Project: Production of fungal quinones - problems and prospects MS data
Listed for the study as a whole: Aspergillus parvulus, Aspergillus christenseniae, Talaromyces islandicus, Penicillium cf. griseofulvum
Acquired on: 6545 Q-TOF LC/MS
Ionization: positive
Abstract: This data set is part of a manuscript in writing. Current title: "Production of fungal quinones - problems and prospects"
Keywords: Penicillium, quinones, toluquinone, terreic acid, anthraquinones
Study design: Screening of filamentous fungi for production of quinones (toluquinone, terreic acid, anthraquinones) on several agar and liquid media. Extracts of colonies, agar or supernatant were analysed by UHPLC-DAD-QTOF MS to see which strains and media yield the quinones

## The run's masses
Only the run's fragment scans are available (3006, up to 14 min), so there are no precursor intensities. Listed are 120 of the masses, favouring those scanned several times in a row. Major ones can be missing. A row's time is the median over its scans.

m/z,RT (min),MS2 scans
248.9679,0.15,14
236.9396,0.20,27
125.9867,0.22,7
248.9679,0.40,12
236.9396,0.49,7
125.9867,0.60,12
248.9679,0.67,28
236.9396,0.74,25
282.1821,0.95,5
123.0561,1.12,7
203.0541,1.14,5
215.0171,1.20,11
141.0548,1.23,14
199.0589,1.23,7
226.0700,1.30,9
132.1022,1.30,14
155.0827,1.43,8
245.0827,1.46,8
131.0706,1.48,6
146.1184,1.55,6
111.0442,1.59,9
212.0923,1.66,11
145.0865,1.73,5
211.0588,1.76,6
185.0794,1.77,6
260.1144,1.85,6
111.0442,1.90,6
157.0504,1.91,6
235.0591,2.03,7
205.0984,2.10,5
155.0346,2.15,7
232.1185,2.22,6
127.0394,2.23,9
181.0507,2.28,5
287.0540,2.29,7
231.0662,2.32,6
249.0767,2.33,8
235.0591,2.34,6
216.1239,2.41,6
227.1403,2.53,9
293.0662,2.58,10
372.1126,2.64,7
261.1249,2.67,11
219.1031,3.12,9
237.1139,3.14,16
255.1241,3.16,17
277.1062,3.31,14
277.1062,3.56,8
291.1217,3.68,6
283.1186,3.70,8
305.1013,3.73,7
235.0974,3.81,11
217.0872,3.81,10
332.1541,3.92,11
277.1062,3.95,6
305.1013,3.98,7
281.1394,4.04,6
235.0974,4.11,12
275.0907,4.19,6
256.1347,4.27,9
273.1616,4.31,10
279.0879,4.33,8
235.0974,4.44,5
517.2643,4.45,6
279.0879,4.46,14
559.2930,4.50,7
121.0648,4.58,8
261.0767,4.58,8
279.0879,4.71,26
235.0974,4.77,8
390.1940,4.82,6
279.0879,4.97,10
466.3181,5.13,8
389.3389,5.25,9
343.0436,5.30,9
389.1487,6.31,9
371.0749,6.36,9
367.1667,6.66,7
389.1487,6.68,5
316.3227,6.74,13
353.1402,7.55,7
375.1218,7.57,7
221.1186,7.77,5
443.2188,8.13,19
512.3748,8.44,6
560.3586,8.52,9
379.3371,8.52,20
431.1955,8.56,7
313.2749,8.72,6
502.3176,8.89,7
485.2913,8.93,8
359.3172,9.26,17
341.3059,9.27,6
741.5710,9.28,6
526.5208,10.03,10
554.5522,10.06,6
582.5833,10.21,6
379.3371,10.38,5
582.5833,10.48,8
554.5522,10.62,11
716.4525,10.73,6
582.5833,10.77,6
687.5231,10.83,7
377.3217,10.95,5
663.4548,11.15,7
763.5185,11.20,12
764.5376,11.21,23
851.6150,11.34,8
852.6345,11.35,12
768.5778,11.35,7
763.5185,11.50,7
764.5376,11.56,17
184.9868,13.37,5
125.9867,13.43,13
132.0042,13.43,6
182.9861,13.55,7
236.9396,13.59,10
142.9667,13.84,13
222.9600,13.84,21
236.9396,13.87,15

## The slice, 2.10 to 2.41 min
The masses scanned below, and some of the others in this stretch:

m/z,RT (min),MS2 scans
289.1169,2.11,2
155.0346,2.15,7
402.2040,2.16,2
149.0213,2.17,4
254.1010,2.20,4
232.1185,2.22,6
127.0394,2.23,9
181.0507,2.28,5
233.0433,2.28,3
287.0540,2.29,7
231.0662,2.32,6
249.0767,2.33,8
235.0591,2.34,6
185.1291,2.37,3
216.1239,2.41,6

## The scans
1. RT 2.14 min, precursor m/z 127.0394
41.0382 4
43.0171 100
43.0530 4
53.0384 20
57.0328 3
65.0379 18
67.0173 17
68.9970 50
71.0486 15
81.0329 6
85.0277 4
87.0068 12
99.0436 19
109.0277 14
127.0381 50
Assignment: The ion is C6H7O3+. (p = 0.99). Class: Pyrans.
Fragment ions:
- 41.0382: C3H5+ loss of C3H2O3
- 43.0171: C2H3O+ loss of C4H4O2
- 43.0530: C3H7+ loss of C3O3
- 53.0384: C4H5+ loss of C2H2O3
- 65.0379: C5H5+ loss of CH2O3
- 67.0173: C4H3O+ loss of C2H4O2
- 68.9970: C3HO2+ loss of C3H6O
- 71.0486: C4H7O+ loss of C2O2
- 81.0329: C5H5O+ loss of CH2O2
- 85.0277: C4H5O2+ loss of C2H2O
- 87.0068: C3H3O3+ loss of C3H4
- 99.0436: C5H7O2+ loss of CO
- 109.0277: C6H5O2+ loss of H2O
- 127.0381: C6H7O3+ (precursor)

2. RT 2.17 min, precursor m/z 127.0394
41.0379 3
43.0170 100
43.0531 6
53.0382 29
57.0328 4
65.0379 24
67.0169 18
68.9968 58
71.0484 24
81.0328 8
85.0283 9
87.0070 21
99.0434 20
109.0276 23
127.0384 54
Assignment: The ion is C6H7O3+. (p = 0.99). Class: Pyrans.
Fragment ions:
- 43.0170: C2H3O+ loss of C4H4O2
- 43.0531: C3H7+ loss of C3O3
- 53.0382: C4H5+ loss of C2H2O3
- 57.0328: C3H5O+ loss of C3H2O2
- 65.0379: C5H5+ loss of CH2O3
- 67.0169: C4H3O+ loss of C2H4O2
- 68.9968: C3HO2+ loss of C3H6O
- 71.0484: C4H7O+ loss of C2O2
- 81.0328: C5H5O+ loss of CH2O2
- 85.0283: C4H5O2+ loss of C2H2O
- 87.0070: C3H3O3+ loss of C3H4
- 99.0434: C5H7O2+ loss of CO
- 109.0276: C6H5O2+ loss of H2O
- 127.0384: C6H7O3+ (precursor)

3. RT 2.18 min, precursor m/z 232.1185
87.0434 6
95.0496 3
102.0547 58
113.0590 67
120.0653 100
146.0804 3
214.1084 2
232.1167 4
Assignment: Likely formula C10H17NO5 ([M+H]+, ion C10H18NO5+). (p = 0.94).
Fragment ions:
- 87.0434: C4H7O2+
- 102.0547: C4H8NO2+
- 113.0590: C6H9O2+
- 120.0653: C4H10NO3+
- 232.1167: C10H18NO5+ (precursor)
Candidates for C10H17NO5 [M+H]+, with the chance of each:
- CC(=CC(=O)N(O)CCCC(=O)O)CCO (in silico), p=21%
- something else, p=79%

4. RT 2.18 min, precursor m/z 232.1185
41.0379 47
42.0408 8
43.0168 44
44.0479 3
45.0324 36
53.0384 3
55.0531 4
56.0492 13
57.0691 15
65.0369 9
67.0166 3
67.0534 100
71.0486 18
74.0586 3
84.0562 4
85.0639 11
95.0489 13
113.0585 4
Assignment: Likely formula C10H17NO5 ([M+H]+, ion C10H18NO5+). (p = 0.95).
Fragment ions:
- 41.0379: C3H5+
- 43.0168: C2H3O+
- 45.0324: C2H5O+
- 55.0531: C4H7+
- 56.0492: C3H6N+
- 57.0691: C4H9+
- 67.0534: C5H7+
- 71.0486: C4H7O+
- 85.0639: C5H9O+
- 95.0489: C6H7O+
- 113.0585: C6H9O2+
Candidates for C10H17NO5 [M+H]+, with the chance of each:
- CC(=CC(=O)N(O)CCCC(=O)O)CCO (in silico), p=15%
- something else, p=85%

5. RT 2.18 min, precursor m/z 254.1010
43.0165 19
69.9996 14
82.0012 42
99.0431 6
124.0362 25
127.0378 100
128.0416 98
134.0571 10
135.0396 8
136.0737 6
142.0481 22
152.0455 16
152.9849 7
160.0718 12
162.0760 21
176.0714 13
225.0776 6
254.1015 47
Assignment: Appears at about the same time as scan 3, and the two masses fit one molecule, C10H17NO5, as [M+H]+ there and [M+Na]+ here. The ion is then C10H17NNaO5+.
Fragment ions:
- 99.0431: C5H7O2+
- 124.0362: C4H7NNaO2+
- 127.0378: C6H7O3+
- 134.0571: C6H9NNaO+
- 136.0737: C6H11NNaO+
- 160.0718: C8H11NNaO+ loss of C2H6O4
- 162.0760: C6H12NO4+ loss of C4H5NaO
- 254.1015: C10H17NNaO5+ (precursor)

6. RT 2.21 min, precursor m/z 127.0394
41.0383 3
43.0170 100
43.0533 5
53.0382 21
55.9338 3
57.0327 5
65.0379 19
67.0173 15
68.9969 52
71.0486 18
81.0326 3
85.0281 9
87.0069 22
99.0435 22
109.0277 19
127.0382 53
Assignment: The ion is C6H7O3+. (p = 0.99). Class: Pyrans.
Fragment ions:
- 43.0170: C2H3O+ loss of C4H4O2
- 43.0533: C3H7+ loss of C3O3
- 53.0382: C4H5+ loss of C2H2O3
- 57.0327: C3H5O+ loss of C3H2O2
- 65.0379: C5H5+ loss of CH2O3
- 67.0173: C4H3O+ loss of C2H4O2
- 68.9969: C3HO2+ loss of C3H6O
- 71.0486: C4H7O+ loss of C2O2
- 85.0281: C4H5O2+ loss of C2H2O
- 87.0069: C3H3O3+ loss of C3H4
- 99.0435: C5H7O2+ loss of CO
- 109.0277: C6H5O2+ loss of H2O
- 127.0382: C6H7O3+ (precursor)

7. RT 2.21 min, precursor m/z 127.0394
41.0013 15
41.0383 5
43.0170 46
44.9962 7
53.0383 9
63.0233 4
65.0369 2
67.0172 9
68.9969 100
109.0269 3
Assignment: The ion is C6H7O3+. Possibly formed in the source. (p = 0.99).
Fragment ions:
- 41.0013: C2HO+ loss of C4H6O2
- 41.0383: C3H5+ loss of C3H2O3
- 43.0170: C2H3O+ loss of C4H4O2
- 44.9962: CHO2+ loss of C5H6O
- 53.0383: C4H5+ loss of C2H2O3
- 67.0172: C4H3O+ loss of C2H4O2
- 68.9969: C3HO2+ loss of C3H6O

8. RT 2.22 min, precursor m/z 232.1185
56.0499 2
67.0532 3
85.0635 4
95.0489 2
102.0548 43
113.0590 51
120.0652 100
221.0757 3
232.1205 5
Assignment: Likely formula C10H17NO5 ([M+H]+, ion C10H18NO5+). (p = 0.94).
Fragment ions:
- 102.0548: C4H8NO2+
- 113.0590: C6H9O2+
- 120.0652: C4H10NO3+
Candidates for C10H17NO5 [M+H]+, with the chance of each:
- CC(=CC(=O)N(O)CCCC(=O)O)CCO (in silico), p=21%
- something else, p=79%

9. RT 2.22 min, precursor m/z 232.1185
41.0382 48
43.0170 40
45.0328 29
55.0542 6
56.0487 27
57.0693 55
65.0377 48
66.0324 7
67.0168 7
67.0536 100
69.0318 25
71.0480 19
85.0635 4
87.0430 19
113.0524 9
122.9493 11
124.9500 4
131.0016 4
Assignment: Likely formula C10H17NO5 ([M+H]+, ion C10H18NO5+). (p = 0.95).
Fragment ions:
- 41.0382: C3H5+
- 43.0170: C2H3O+
- 45.0328: C2H5O+
- 55.0542: C4H7+
- 56.0487: C3H6N+
- 57.0693: C4H9+
- 65.0377: C5H5+
- 67.0168: C4H3O+
- 67.0536: C5H7+
- 71.0480: C4H7O+
- 87.0430: C4H7O2+
Candidates for C10H17NO5 [M+H]+, with the chance of each:
- CC(=CC(=O)N(O)CCCC(=O)O)CCO (in silico), p=15%
- something else, p=85%

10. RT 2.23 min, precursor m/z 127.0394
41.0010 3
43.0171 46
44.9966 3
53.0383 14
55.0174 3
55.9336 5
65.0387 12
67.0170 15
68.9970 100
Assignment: The ion is C6H7O3+. Possibly formed in the source. (p = 0.99).
Fragment ions:
- 43.0171: C2H3O+ loss of C4H4O2
- 53.0383: C4H5+ loss of C2H2O3
- 65.0387: C5H5+ loss of CH2O3
- 67.0170: C4H3O+ loss of C2H4O2
- 68.9970: C3HO2+ loss of C3H6O

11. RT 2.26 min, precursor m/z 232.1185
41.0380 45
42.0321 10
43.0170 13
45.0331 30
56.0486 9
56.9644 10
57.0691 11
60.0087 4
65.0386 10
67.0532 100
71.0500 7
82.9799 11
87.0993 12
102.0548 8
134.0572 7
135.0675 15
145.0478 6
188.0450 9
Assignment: Likely formula C10H17NO5 ([M+H]+, ion C10H18NO5+). (p = 0.91).
Fragment ions:
- 41.0380: C3H5+
- 43.0170: C2H3O+
- 45.0331: C2H5O+
- 56.0486: C3H6N+
- 57.0691: C4H9+
- 60.0087: CH2NO2+
- 65.0386: C5H5+
- 67.0532: C5H7+
- 102.0548: C4H8NO2+
- 135.0675: C8H9NO+•
Candidates for C10H17NO5 [M+H]+, with the chance of each:
- CC(=CC(=O)N(O)CCCC(=O)O)CCO (in silico), p=15%
- something else, p=85%

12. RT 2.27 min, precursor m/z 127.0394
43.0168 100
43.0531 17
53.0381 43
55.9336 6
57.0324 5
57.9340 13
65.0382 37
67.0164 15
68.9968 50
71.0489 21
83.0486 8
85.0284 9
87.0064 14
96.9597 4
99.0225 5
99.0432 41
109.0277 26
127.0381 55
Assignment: The ion is C6H7O3+. (p = 0.99). Class: Pyrans.
Fragment ions:
- 43.0168: C2H3O+ loss of C4H4O2
- 43.0531: C3H7+ loss of C3O3
- 53.0381: C4H5+ loss of C2H2O3
- 57.0324: C3H5O+ loss of C3H2O2
- 65.0382: C5H5+ loss of CH2O3
- 68.9968: C3HO2+ loss of C3H6O
- 71.0489: C4H7O+ loss of C2O2
- 83.0486: C5H7O+ loss of CO2
- 85.0284: C4H5O2+ loss of C2H2O
- 87.0064: C3H3O3+ loss of C3H4
- 99.0432: C5H7O2+ loss of CO
- 109.0277: C6H5O2+ loss of H2O
- 127.0381: C6H7O3+ (precursor)

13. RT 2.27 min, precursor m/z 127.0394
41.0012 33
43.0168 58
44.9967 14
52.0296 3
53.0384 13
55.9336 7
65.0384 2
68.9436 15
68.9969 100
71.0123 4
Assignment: The ion is C6H7O3+. (p = 0.99).
Fragment ions:
- 41.0012: C2HO+ loss of C4H6O2
- 43.0168: C2H3O+ loss of C4H4O2
- 44.9967: CHO2+ loss of C5H6O
- 53.0384: C4H5+ loss of C2H2O3
- 68.9969: C3HO2+ loss of C3H6O

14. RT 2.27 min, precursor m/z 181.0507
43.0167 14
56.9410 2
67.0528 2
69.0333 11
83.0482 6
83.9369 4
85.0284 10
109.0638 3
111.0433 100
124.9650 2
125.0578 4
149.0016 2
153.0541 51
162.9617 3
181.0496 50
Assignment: The ion is C9H9O4+. (p = 1.00).
Fragment ions:
- 43.0167: C2H3O+
- 69.0333: C4H5O+
- 83.0482: C5H7O+ loss of C4H2O3
- 85.0284: C4H5O2+ loss of C5H4O2
- 111.0433: C6H7O2+ loss of C3H2O2
- 153.0541: C8H9O3+ loss of CO
- 181.0496: C9H9O4+ (precursor)

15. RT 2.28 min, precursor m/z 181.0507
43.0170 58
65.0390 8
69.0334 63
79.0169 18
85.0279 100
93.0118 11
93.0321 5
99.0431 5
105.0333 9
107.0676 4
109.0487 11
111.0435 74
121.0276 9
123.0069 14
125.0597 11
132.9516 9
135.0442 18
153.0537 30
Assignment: The ion is C9H9O4+. (p = 1.00).
Fragment ions:
- 43.0170: C2H3O+
- 65.0390: C5H5+
- 69.0334: C4H5O+
- 79.0169: C5H3O+
- 85.0279: C4H5O2+ loss of C5H4O2
- 93.0321: C6H5O+ loss of C3H4O3
- 99.0431: C5H7O2+ loss of C4H2O2
- 105.0333: C7H5O+ loss of C2H4O3
- 111.0435: C6H7O2+ loss of C3H2O2
- 121.0276: C7H5O2+ loss of C2H4O2
- 125.0597: C7H9O2+ loss of C2O2
- 135.0442: C8H7O2+ loss of CH2O2
- 153.0537: C8H9O3+ loss of CO

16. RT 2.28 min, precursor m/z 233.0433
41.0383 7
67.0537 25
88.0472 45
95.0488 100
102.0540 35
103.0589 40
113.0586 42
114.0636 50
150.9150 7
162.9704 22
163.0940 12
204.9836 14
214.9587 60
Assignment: Best ion formula, uncertain: C5H14O8P+. This scan alone may not settle the call. Some main peaks are unassigned, so the spectrum may be mixed.

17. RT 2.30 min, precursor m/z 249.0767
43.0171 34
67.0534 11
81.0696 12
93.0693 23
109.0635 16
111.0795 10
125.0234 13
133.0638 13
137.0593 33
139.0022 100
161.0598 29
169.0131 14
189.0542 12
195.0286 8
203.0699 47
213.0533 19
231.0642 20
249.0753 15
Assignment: Likely formula C13H12O5 ([M+H]+, ion C13H13O5+). (p = 0.93).
Fragment ions:
- 43.0171: C2H3O+
- 67.0534: C5H7+
- 81.0696: C6H9+
- 93.0693: C7H9+
- 109.0635: C7H9O+
- 125.0234: C6H5O3+
- 133.0638: C9H9O+
- 137.0593: C8H9O2+
- 161.0598: C10H9O2+ loss of C3H4O3
- 169.0131: C7H5O5+ loss of C6H8
- 189.0542: C11H9O3+ loss of C2H4O2
- 195.0286: C9H7O5+ loss of C4H6
- 203.0699: C12H11O3+ loss of CH2O2
- 213.0533: C13H9O3+ loss of 2 H2O
- 231.0642: C13H11O4+ loss of H2O
- 249.0753: C13H13O5+ (precursor)

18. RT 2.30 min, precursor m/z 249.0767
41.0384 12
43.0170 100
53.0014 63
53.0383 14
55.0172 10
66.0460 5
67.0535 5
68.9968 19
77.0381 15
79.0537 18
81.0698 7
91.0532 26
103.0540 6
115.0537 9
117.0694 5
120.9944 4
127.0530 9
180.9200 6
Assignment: Likely formula C13H12O5 ([M+H]+, ion C13H13O5+). (p = 0.89).
Fragment ions:
- 41.0384: C3H5+
- 43.0170: C2H3O+
- 53.0014: C3HO+
- 53.0383: C4H5+
- 55.0172: C3H3O+
- 67.0535: C5H7+
- 68.9968: C3HO2+
- 77.0381: C6H5+
- 79.0537: C6H7+
- 81.0698: C6H9+
- 91.0532: C7H7+
- 103.0540: C8H7+
- 115.0537: C9H7+
- 117.0694: C9H9+
- 127.0530: C10H7+

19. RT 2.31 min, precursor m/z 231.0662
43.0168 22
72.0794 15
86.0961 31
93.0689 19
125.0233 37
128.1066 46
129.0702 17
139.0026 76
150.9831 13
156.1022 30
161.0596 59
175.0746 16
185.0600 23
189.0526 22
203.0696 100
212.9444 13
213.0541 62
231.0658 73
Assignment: Comes out with scan 17, and the two masses fit one molecule, C13H12O5, as [M+H]+ there and [M+H-H2O]+ here. Going by this scan only: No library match. No formula scored well. Neutral losses: H2O to 213.0541, CO to 203.0696, CH2O2 to 185.0600. Low-mass fragments fit 156.1022 C8H14NO2+, 129.0702 C10H9+, 125.0233 C6H5O3+, 93.0689 C7H9+, 43.0168 C2H3O+.

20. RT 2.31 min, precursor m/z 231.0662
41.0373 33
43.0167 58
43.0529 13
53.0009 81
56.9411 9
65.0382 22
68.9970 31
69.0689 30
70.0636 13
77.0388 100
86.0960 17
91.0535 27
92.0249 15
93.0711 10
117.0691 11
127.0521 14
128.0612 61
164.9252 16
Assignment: Appears at about the same time as scan 17, and the two masses fit one molecule, C13H12O5, as [M+H]+ there and [M+H-H2O]+ here. That would make the ion C13H11O4+.
Fragment ions:
- 43.0167: C2H3O+
- 53.0009: C3HO+
- 65.0382: C5H5+
- 68.9970: C3HO2+
- 77.0388: C6H5+
- 91.0535: C7H7+
- 92.0249: C6H4O+•
- 117.0691: C9H9+
- 128.0612: C10H8+•

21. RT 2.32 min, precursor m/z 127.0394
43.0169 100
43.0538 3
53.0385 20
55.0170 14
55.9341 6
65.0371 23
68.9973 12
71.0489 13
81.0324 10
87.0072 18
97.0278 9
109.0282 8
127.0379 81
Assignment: The ion is C6H7O3+. (p = 0.99). Class: Pyrans.
Fragment ions:
- 43.0169: C2H3O+ loss of C4H4O2
- 53.0385: C4H5+ loss of C2H2O3
- 55.0170: C3H3O+ loss of C3H4O2
- 68.9973: C3HO2+ loss of C3H6O
- 71.0489: C4H7O+ loss of C2O2
- 81.0324: C5H5O+ loss of CH2O2
- 87.0072: C3H3O3+ loss of C3H4
- 97.0278: C5H5O2+ loss of CH2O
- 109.0282: C6H5O2+ loss of H2O
- 127.0379: C6H7O3+ (precursor)

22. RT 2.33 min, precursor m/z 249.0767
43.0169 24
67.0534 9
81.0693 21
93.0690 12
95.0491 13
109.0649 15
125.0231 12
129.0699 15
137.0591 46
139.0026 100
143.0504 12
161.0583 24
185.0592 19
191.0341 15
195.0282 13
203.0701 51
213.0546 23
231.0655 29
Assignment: Likely formula C13H12O5 ([M+H]+, ion C13H13O5+). (p = 0.93).
Fragment ions:
- 43.0169: C2H3O+
- 67.0534: C5H7+
- 81.0693: C6H9+
- 93.0690: C7H9+
- 95.0491: C6H7O+
- 109.0649: C7H9O+
- 125.0231: C6H5O3+
- 129.0699: C10H9+
- 137.0591: C8H9O2+
- 161.0583: C10H9O2+ loss of C3H4O3
- 185.0592: C12H9O2+ loss of CH2O2 + H2O
- 191.0341: C10H7O4+ loss of C3H6O
- 195.0282: C9H7O5+ loss of C4H6
- 203.0701: C12H11O3+ loss of CH2O2
- 213.0546: C13H9O3+ loss of 2 H2O
- 231.0655: C13H11O4+ loss of H2O

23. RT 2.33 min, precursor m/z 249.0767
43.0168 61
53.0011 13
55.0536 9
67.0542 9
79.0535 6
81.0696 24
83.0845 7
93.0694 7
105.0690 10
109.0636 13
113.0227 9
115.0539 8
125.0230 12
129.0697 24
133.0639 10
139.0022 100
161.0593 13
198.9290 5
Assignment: Likely formula C13H12O5 ([M+H]+, ion C13H13O5+). (p = 0.91).
Fragment ions:
- 43.0168: C2H3O+
- 53.0011: C3HO+
- 55.0536: C4H7+
- 67.0542: C5H7+
- 79.0535: C6H7+
- 81.0696: C6H9+
- 93.0694: C7H9+
- 105.0690: C8H9+
- 109.0636: C7H9O+
- 113.0227: C5H5O3+
- 115.0539: C9H7+
- 125.0230: C6H5O3+
- 129.0697: C10H9+
- 133.0639: C9H9O+
- 161.0593: C10H9O2+ loss of C3H4O3

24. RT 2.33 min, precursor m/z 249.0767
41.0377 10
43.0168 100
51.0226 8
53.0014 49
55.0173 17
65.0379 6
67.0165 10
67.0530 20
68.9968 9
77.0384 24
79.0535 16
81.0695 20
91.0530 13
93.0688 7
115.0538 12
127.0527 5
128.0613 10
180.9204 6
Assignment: Likely formula C13H12O5 ([M+H]+, ion C13H13O5+). (p = 0.90).
Fragment ions:
- 41.0377: C3H5+
- 43.0168: C2H3O+
- 51.0226: C4H3+
- 53.0014: C3HO+
- 55.0173: C3H3O+
- 65.0379: C5H5+
- 67.0530: C5H7+
- 68.9968: C3HO2+
- 77.0384: C6H5+
- 79.0535: C6H7+
- 81.0695: C6H9+
- 91.0530: C7H7+
- 93.0688: C7H9+
- 115.0538: C9H7+
- 127.0527: C10H7+

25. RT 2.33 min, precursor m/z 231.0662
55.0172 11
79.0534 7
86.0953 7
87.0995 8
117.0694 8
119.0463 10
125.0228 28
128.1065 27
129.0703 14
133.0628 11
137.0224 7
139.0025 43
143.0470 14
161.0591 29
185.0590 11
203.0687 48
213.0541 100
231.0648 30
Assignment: Comes out with scan 17, and together they fit one molecule, C13H12O5, as [M+H]+ there and [M+H-H2O]+ here. The ion is then C13H11O4+.
Fragment ions:
- 55.0172: C3H3O+
- 79.0534: C6H7+
- 117.0694: C9H9+
- 125.0228: C6H5O3+
- 129.0703: C10H9+
- 137.0224: C7H5O3+ loss of C6H6O
- 161.0591: C10H9O2+ loss of C3H2O2
- 185.0590: C12H9O2+ loss of CH2O2
- 203.0687: C12H11O3+ loss of CO
- 213.0541: C13H9O3+ loss of H2O
- 231.0648: C13H11O4+ (precursor)

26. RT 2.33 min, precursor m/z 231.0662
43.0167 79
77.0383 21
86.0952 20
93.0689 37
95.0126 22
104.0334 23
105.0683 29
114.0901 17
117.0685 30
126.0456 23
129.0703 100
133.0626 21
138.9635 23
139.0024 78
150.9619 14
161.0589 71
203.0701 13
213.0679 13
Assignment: Comes out with scan 17, and the two masses fit one molecule, C13H12O5, as [M+H]+ there and [M+H-H2O]+ here. So this ion is probably C13H11O4+.
Fragment ions:
- 43.0167: C2H3O+
- 77.0383: C6H5+
- 95.0126: C5H3O2+
- 117.0685: C9H9+
- 126.0456: C10H6+•
- 129.0703: C10H9+
- 161.0589: C10H9O2+ loss of C3H2O2
- 203.0701: C12H11O3+ loss of CO

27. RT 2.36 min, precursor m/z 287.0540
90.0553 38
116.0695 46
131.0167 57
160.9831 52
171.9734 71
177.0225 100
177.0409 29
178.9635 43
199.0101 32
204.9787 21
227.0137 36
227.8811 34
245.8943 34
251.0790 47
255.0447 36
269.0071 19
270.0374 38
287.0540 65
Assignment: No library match. No formula scored well. Low-mass fragments fit 116.0695 C5H10NO2+, 90.0553 C3H8NO2+.

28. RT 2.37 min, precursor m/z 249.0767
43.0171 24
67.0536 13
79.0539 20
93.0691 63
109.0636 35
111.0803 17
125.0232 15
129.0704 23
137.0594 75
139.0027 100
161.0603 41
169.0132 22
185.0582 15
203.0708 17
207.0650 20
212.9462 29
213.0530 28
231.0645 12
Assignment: Likely formula C13H12O5 ([M+H]+, ion C13H13O5+). (p = 0.91).
Fragment ions:
- 43.0171: C2H3O+
- 67.0536: C5H7+
- 79.0539: C6H7+
- 93.0691: C7H9+
- 109.0636: C7H9O+
- 125.0232: C6H5O3+
- 129.0704: C10H9+
- 137.0594: C8H9O2+
- 169.0132: C7H5O5+ loss of C6H8
- 185.0582: C12H9O2+ loss of CH2O2 + H2O
- 203.0708: C12H11O3+ loss of CH2O2
- 207.0650: C11H11O4+ loss of C2H2O
- 213.0530: C13H9O3+ loss of 2 H2O
- 231.0645: C13H11O4+ loss of H2O

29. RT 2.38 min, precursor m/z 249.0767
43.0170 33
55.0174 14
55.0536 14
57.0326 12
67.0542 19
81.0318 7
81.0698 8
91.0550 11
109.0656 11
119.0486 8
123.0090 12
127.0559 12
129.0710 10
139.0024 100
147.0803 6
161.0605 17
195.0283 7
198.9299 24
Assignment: Best ion formula, uncertain: C13H13O5+. (p = 0.61).
Fragment ions:
- 43.0170: C2H3O+
- 55.0174: C3H3O+
- 55.0536: C4H7+
- 57.0326: C3H5O+
- 67.0542: C5H7+
- 81.0698: C6H9+
- 119.0486: C8H7O+
- 147.0803: C10H11O+
- 195.0283: C9H7O5+ loss of C4H6

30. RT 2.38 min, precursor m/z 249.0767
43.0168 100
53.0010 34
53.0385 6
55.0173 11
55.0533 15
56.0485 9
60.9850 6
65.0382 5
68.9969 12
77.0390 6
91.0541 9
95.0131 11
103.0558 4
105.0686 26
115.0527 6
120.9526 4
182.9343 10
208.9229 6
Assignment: Likely formula C13H12O5 ([M+H]+, ion C13H13O5+). (p = 0.88).
Fragment ions:
- 43.0168: C2H3O+
- 53.0010: C3HO+
- 53.0385: C4H5+
- 55.0173: C3H3O+
- 55.0533: C4H7+
- 65.0382: C5H5+
- 68.9969: C3HO2+
- 77.0390: C6H5+
- 91.0541: C7H7+
- 95.0131: C5H3O2+
- 105.0686: C8H9+

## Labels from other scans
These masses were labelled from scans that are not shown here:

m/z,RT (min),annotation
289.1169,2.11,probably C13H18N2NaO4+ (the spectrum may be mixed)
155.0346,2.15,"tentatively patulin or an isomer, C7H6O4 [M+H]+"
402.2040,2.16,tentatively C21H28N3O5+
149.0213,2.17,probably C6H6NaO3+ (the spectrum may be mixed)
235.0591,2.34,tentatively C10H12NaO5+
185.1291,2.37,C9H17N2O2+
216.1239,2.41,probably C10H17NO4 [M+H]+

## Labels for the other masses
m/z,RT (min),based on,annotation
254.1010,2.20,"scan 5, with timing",probably [M+Na]+ of the molecule that gives 232.1185 (C10H17NO5)
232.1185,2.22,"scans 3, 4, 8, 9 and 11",probably C10H17NO5 [M+H]+
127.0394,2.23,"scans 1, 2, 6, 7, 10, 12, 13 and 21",C6H7O3+
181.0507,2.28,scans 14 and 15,C9H9O4+
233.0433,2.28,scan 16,tentatively C5H14O8P+ (the spectrum may be mixed)
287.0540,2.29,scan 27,unlabelled
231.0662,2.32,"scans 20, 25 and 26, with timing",probably [M+H-H2O]+ of the molecule that gives 249.0767 (C13H12O5)
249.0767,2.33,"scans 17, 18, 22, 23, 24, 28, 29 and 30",probably C13H12O5 [M+H]+

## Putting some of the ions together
- At 2.22 min, 2 masses probably come from one molecule, C10H17NO5: 232.1185 [M+H]+ and 254.1010 [M+Na]+.
- At 2.33 min, 2 masses probably come from one molecule, C13H12O5: 249.0767 [M+H]+ and 231.0662 [M+H-H2O]+.